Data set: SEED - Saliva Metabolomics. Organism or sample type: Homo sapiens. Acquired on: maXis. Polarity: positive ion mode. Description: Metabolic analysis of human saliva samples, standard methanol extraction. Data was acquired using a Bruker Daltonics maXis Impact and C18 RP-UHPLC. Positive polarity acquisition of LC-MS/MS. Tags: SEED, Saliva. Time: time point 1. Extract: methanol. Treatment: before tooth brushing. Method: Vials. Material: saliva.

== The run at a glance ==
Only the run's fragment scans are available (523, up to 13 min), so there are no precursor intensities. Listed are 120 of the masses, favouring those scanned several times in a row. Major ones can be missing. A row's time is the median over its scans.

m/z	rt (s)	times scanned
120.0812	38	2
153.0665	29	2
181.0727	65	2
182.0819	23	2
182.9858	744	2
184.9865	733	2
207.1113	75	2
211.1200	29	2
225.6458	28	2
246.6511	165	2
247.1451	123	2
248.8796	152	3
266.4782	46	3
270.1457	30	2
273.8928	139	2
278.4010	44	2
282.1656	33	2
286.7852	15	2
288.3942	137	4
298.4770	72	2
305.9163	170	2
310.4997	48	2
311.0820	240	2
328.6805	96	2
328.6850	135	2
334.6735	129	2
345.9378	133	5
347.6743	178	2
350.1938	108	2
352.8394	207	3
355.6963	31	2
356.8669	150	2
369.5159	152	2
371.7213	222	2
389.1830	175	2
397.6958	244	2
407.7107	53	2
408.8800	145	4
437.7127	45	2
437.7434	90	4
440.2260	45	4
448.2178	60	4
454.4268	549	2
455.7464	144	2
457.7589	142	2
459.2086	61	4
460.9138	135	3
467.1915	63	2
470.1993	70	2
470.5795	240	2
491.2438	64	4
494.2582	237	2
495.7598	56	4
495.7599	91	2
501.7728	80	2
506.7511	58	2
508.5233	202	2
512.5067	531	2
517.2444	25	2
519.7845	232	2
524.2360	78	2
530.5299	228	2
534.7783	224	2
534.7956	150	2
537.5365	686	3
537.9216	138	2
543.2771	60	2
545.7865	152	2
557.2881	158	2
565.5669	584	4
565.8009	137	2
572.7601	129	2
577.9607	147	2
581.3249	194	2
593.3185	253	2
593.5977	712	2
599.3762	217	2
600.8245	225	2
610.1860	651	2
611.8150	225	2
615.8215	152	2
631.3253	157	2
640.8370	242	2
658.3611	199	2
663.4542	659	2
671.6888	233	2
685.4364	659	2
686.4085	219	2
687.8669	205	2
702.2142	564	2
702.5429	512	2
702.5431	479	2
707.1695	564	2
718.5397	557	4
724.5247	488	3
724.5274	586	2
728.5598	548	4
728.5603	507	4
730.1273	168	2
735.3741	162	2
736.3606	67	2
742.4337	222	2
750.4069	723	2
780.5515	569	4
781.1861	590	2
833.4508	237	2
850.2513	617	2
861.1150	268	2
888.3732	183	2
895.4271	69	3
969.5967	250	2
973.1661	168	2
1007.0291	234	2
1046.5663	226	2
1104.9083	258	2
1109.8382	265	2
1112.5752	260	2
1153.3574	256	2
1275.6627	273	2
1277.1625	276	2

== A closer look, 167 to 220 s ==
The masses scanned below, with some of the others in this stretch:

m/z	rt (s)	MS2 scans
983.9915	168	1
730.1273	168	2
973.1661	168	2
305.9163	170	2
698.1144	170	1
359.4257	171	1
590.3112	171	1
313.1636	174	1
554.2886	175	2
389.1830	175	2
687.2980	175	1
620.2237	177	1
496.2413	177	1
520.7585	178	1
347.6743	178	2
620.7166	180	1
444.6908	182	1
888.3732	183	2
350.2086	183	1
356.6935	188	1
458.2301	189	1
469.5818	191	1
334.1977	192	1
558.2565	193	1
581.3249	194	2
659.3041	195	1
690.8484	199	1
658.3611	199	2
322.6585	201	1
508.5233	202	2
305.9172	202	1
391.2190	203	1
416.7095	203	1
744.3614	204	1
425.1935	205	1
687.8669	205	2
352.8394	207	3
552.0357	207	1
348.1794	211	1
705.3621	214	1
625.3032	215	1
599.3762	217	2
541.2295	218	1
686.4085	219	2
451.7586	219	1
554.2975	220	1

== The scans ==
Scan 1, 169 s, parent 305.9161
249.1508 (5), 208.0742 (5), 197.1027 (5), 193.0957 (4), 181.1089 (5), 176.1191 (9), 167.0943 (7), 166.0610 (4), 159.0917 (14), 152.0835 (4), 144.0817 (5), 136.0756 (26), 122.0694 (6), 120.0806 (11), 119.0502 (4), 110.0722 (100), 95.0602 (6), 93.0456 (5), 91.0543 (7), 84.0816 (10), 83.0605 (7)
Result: Small ions: 95.0602 C5H7N2+, 91.0543 C7H7+, 84.0816 C5H10N+, 83.0605 C4H7N2+. No formula scored well. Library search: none.

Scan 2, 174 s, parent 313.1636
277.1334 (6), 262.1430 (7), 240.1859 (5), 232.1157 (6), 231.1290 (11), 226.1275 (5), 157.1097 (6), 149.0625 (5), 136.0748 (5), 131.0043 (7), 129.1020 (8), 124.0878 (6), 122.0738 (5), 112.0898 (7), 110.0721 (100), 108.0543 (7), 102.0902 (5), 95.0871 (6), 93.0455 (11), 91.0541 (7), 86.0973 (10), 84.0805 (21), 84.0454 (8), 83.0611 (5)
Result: Small ions: 91.0541 C7H7+, 86.0973 C5H12N+, 84.0805 C5H10N+, 84.0454 C4H6NO+, 83.0611 C4H7N2+. Commonly read as 84.0805 (lysine or pipecolate immonium), though other structures fit. No formula scored well. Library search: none.

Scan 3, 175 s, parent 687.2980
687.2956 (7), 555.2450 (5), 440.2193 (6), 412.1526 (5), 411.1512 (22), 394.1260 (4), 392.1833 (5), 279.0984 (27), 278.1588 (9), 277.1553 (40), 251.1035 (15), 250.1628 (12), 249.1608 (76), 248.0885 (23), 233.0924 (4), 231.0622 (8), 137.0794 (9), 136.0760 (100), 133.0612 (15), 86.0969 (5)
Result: Likely formula C32H42N6O11 ([M+H]+, ion C32H43N6O11+). (p = 0.96).
Peaks:
- 86.0969: C5H12N+
- 133.0612: C4H9N2O3+
- 136.0760: C8H10NO+
- 233.0924: C12H13N2O3+
- 248.0885: C8H14N3O6+
- 249.1608: C14H21N2O2+
- 277.1553: C15H21N2O3+
- 392.1833: C19H26N3O6+
- 394.1260: C17H20N3O8+
- 411.1512: C17H23N4O8+
- 440.2193: C24H30N3O5+
- 687.2956: precursor

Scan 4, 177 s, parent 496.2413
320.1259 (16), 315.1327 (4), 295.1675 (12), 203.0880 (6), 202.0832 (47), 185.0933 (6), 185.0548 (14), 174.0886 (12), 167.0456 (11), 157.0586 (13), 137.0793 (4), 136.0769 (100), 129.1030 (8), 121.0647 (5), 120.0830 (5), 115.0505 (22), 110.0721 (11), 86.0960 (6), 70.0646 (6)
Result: Likely formula C22H33N5O8 ([M+H]+, ion C22H34N5O8+). (p = 0.98).
Peaks:
- 70.0646: C4H8N+
- 86.0960: C5H12N+
- 110.0721: C5H8N3+
- 115.0505: C4H7N2O2+
- 121.0647: C8H9O+
- 129.1030: C6H13N2O+
- 136.0769: C8H10NO+
- 167.0456: C7H7N2O3+
- 174.0886: C6H12N3O3+
- 185.0548: C5H7N5O3+•
- 185.0933: C8H13N2O3+
- 202.0832: C7H12N3O4+
- 295.1675: C15H23N2O4+
- 320.1259: C15H18N3O5+
Chance of each structure for C22H33N5O8 [M+H]+:
- CCC(C)C(NC(=O)C(Cc1ccc(O)cc1)NC(=O)C(CC(N)=O)NC(=O)C(N)CO)C(=O)O (in silico), p=0.07
- CC(C)CC(NC(=O)C(Cc1ccc(O)cc1)NC(=O)C(CC(N)=O)NC(=O)C(N)CO)C(=O)O (in silico), p=0.06
- something else, p=0.87

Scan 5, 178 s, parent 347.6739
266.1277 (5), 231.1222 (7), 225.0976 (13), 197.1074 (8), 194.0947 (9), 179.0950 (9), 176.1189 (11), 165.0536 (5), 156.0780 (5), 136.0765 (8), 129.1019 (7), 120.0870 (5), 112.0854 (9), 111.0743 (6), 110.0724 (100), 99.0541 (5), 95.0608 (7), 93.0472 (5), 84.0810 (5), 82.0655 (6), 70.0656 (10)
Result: Small ions: 136.0765 C8H10NO+, 95.0608 C5H7N2+, 84.0810 C5H10N+, 82.0655 C5H8N+, 70.0656 C4H8N+. No formula scored well. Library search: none.

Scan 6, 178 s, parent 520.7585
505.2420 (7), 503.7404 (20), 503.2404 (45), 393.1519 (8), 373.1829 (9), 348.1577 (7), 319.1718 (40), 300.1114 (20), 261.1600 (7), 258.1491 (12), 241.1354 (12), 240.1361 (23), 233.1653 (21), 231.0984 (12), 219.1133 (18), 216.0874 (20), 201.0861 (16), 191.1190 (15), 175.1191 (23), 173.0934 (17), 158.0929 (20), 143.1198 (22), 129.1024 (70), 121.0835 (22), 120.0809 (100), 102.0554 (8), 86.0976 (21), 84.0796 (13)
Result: Small ions: 120.0809 C8H10N+, 102.0554 C4H8NO2+, 86.0976 C5H12N+. Commonly read as 120.0809 (phenylalanine immonium), 86.0976 (leucine or isoleucine immonium), though other structures fit. No formula scored well. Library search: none.

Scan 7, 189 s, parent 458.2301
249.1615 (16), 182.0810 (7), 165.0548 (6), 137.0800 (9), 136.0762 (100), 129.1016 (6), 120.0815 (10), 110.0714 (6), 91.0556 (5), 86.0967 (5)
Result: The ion is C24H32N3O6+. (p = 1.00).
Peaks:
- 86.0967: C5H12N+
- 110.0714: C5H8N3+
- 120.0815: C8H10N+
- 136.0762: C8H10NO+
- 165.0548: C9H9O3+
- 182.0810: C9H12NO3+
- 249.1615: C14H21N2O2+

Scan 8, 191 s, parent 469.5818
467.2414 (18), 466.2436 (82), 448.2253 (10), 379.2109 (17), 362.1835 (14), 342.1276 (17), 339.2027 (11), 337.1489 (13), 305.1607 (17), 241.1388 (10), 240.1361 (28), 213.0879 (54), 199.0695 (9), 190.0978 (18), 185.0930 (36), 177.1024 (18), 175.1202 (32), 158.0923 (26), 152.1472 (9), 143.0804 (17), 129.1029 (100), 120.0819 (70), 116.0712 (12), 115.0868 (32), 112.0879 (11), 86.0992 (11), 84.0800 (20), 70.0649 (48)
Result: Small ions: 158.0923 C6H12N3O2+, 129.1029 C6H13N2O+, 120.0819 C8H10N+, 116.0712 C5H10NO2+, 115.0868 C5H11N2O+, 70.0649 C4H8N+. Commonly read as 120.0819 (phenylalanine immonium), 70.0649 (proline immonium), though other structures fit. No formula scored well. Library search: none.

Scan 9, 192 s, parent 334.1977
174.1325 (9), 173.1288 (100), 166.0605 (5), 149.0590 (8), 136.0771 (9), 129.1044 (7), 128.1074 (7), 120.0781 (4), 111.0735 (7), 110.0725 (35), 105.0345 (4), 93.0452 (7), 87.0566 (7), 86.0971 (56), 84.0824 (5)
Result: Small ions: 136.0771 C8H10NO+, 93.0452 C5H5N2+, 86.0971 C5H12N+. Commonly read as 86.0971 (leucine or isoleucine immonium), though other structures fit. No formula scored well. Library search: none.

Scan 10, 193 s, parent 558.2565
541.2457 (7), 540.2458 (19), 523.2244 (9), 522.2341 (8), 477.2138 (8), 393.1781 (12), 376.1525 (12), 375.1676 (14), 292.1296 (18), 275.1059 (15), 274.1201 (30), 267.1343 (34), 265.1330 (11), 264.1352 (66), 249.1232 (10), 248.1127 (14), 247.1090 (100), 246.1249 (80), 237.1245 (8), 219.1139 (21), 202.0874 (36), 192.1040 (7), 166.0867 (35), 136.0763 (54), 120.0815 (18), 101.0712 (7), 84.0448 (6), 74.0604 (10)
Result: Likely formula C27H35N5O8 ([M+H]+, ion C27H36N5O8+). (p = 0.98).
Peaks:
- 74.0604: C3H8NO+
- 84.0448: C4H6NO+
- 101.0712: C4H9N2O+
- 120.0815: C8H10N+
- 136.0763: C8H10NO+
- 166.0867: C9H12NO2+
- 202.0874: C12H12NO2+
- 219.1139: C12H15N2O2+
- 237.1245: C12H17N2O3+
- 246.1249: C13H16N3O2+
- 247.1090: C13H15N2O3+
- 249.1232: C13H17N2O3+
- 264.1352: C13H18N3O3+
- 267.1343: C13H19N2O4+
- 274.1201: C14H16N3O3+
- 275.1059: C17H13N3O+•
- 292.1296: C14H18N3O4+
- 375.1676: C18H23N4O5+
- 376.1525: C18H22N3O6+
- 393.1781: C18H25N4O6+
- 477.2138: C26H29N4O5+
- 522.2341: C27H32N5O6+
- 540.2458: C27H34N5O7+
Chance of each structure for C27H35N5O8 [M+H]+:
- CC(O)C(NC(=O)C(Cc1ccc(O)cc1)NC(=O)C(N)CCC(N)=O)C(=O)NC(Cc1ccccc1)C(=O)O (in silico), p=0.23
- something else, p=0.77

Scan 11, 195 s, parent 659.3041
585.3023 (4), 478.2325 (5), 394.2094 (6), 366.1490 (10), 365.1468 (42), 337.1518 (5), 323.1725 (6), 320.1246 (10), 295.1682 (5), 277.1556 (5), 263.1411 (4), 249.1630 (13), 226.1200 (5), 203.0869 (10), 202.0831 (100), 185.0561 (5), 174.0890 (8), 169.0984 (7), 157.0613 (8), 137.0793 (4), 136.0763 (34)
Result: Likely formula C31H42N6O10 ([M+H]+, ion C31H43N6O10+). (p = 0.94). Class: Polypeptides.
Peaks:
- 136.0763: C8H10NO+
- 157.0613: C6H9N2O3+
- 169.0984: C8H13N2O2+
- 185.0561: C7H9N2O4+
- 202.0831: C7H12N3O4+
- 226.1200: C10H16N3O3+
- 263.1411: C14H19N2O3+
- 277.1556: C15H21N2O3+
- 295.1682: C16H19N6+
- 320.1246: C15H18N3O5+
Chance of each structure for C31H42N6O10 [M+H]+:
- CC(C)CC(NC(=O)C(Cc1ccc(O)cc1)NC(=O)C(CC(N)=O)NC(=O)C(N)CO)C(=O)NC(Cc1ccc(O)cc1)C(=O)O (in silico), p=0.11
- something else, p=0.89

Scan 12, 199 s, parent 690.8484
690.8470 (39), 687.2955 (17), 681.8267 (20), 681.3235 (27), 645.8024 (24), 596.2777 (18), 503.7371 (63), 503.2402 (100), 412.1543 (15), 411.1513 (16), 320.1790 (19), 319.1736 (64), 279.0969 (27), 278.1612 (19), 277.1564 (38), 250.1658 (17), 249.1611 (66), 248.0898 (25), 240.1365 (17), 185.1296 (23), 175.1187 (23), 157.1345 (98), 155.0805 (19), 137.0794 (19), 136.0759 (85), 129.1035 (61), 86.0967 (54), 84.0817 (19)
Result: Small ions: 157.1345 C8H17N2O+, 129.1035 C6H13N2O+, 86.0967 C5H12N+, 84.0817 C5H10N+. Commonly read as 86.0967 (leucine or isoleucine immonium), 84.0817 (lysine or pipecolate immonium), though other structures fit. No formula scored well. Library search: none.

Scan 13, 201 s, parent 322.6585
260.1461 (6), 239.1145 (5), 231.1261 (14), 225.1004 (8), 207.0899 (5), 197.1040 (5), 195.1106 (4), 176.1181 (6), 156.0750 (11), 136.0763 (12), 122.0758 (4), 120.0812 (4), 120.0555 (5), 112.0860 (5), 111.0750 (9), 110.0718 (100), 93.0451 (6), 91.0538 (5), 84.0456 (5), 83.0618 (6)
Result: Small ions: 120.0555 C6H6N3+, 93.0451 C5H5N2+. No formula scored well. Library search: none.

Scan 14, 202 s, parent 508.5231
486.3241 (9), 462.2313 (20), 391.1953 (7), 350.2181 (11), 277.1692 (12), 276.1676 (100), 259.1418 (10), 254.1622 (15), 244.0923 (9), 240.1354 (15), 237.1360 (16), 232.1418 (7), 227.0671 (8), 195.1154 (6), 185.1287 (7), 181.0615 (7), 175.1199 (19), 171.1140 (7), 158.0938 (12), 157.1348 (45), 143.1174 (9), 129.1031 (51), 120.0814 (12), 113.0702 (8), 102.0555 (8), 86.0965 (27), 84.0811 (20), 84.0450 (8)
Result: Small ions: 157.1348 C8H17N2O+, 129.1031 C6H13N2O+, 120.0814 C8H10N+, 102.0555 C4H8NO2+, 86.0965 C5H12N+, 84.0811 C5H10N+, 84.0450 C4H6NO+. Commonly read as 86.0965 (leucine or isoleucine immonium), 84.0811 (lysine or pipecolate immonium), though other structures fit. No formula scored well. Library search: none.

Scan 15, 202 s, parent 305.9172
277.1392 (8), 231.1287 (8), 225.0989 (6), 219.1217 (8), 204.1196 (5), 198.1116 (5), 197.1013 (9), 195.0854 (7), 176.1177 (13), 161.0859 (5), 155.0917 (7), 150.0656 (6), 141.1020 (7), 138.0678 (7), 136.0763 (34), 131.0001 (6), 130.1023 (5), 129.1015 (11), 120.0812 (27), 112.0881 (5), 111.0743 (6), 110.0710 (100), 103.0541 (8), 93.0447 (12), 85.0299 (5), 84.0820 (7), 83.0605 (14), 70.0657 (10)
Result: Small ions: 103.0541 C8H7+, 93.0447 C5H5N2+, 83.0605 C4H7N2+, 70.0657 C4H8N+. No formula scored well. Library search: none.

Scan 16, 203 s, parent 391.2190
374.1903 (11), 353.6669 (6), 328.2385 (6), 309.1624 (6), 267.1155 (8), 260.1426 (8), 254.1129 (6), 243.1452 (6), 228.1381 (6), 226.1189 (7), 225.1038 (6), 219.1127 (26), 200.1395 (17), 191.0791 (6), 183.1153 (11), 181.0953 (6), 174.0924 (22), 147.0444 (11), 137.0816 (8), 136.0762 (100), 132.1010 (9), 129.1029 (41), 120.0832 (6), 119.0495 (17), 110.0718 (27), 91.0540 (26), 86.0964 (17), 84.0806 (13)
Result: Small ions: 129.1029 C6H13N2O+, 91.0540 C7H7+, 86.0964 C5H12N+, 84.0806 C5H10N+. Commonly read as 91.0540 (benzyl or tropylium), 86.0964 (leucine or isoleucine immonium), though other structures fit. Candidate ion formulas, none certain: C20H31N4O2S+ 0.09. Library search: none.

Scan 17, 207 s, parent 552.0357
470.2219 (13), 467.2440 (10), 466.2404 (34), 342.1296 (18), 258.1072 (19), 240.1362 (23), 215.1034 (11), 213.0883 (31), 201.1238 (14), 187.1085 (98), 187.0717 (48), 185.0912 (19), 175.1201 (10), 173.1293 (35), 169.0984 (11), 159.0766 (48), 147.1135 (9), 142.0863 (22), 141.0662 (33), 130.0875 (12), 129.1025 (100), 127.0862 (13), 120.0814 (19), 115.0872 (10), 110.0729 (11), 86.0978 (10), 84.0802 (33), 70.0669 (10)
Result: Small ions: 159.0766 C6H11N2O3+, 141.0662 C6H9N2O2+, 130.0875 C6H12NO2+, 120.0814 C8H10N+, 115.0872 C5H11N2O+, 84.0802 C5H10N+. Commonly read as 120.0814 (phenylalanine immonium), 84.0802 (lysine or pipecolate immonium), though other structures fit. No formula scored well. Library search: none.

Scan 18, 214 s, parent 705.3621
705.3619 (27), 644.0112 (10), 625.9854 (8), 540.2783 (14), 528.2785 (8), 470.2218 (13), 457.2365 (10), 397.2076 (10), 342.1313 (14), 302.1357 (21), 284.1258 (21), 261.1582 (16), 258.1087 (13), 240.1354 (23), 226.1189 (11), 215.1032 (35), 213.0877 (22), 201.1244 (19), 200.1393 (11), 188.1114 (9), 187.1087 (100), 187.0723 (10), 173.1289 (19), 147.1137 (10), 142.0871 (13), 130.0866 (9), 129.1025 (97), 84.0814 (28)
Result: Small ions: 142.0871 C7H12NO2+, 84.0814 C5H10N+. Commonly read as 84.0814 (lysine or pipecolate immonium), though other structures fit. No formula scored well. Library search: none.

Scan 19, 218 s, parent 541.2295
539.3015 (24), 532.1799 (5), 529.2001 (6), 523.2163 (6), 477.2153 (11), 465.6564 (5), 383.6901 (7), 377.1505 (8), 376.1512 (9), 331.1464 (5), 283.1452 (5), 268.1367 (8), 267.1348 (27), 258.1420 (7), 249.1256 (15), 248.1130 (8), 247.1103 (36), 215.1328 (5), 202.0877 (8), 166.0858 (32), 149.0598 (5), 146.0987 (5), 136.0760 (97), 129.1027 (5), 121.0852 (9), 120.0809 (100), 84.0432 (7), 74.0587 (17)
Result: Formula only (level 4): C26H27F3N8O2, [M+H]+.
Peaks:
- 120.0809: C8H10N+
- 129.1027: C6H13N2O+
- 136.0760: C8H10NO+
- 146.0987: C7H13FNO+
- 149.0598: C9H9O2+
- 215.1328: C6H17F2N4O2+
- 247.1103: C11H12FN6+
- 249.1256: C11H14FN6+
- 477.2153: C24H26FN8O2+
- 523.2163: C26H26F3N8O+

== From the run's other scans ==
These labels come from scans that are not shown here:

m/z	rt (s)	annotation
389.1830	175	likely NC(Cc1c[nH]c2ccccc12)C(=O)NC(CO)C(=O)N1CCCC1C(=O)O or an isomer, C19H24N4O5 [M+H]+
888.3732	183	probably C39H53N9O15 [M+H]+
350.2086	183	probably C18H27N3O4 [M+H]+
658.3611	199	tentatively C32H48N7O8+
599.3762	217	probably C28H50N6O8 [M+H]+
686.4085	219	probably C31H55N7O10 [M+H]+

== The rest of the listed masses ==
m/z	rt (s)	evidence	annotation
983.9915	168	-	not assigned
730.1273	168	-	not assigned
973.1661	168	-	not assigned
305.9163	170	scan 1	not assigned
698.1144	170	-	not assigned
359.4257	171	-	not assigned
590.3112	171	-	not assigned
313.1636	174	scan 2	not assigned
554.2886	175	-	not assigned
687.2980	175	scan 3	probably C32H42N6O11 [M+H]+
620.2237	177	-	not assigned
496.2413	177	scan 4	probably C22H33N5O8 [M+H]+
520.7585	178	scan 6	not assigned
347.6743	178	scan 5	not assigned
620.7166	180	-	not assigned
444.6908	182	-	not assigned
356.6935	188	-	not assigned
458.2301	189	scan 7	C24H32N3O6+
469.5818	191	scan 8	not assigned
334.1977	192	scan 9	not assigned
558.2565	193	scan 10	probably C27H35N5O8 [M+H]+
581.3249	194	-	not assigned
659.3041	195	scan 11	probably C31H42N6O10 [M+H]+
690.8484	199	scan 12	not assigned
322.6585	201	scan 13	not assigned
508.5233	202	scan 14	not assigned
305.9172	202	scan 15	not assigned
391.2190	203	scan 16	not assigned
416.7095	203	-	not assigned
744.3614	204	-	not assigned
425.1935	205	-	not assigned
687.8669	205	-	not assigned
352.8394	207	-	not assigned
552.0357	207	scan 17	not assigned
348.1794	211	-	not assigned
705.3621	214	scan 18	not assigned
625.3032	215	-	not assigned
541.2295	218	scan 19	probably C26H27F3N8O2 [M+H]+
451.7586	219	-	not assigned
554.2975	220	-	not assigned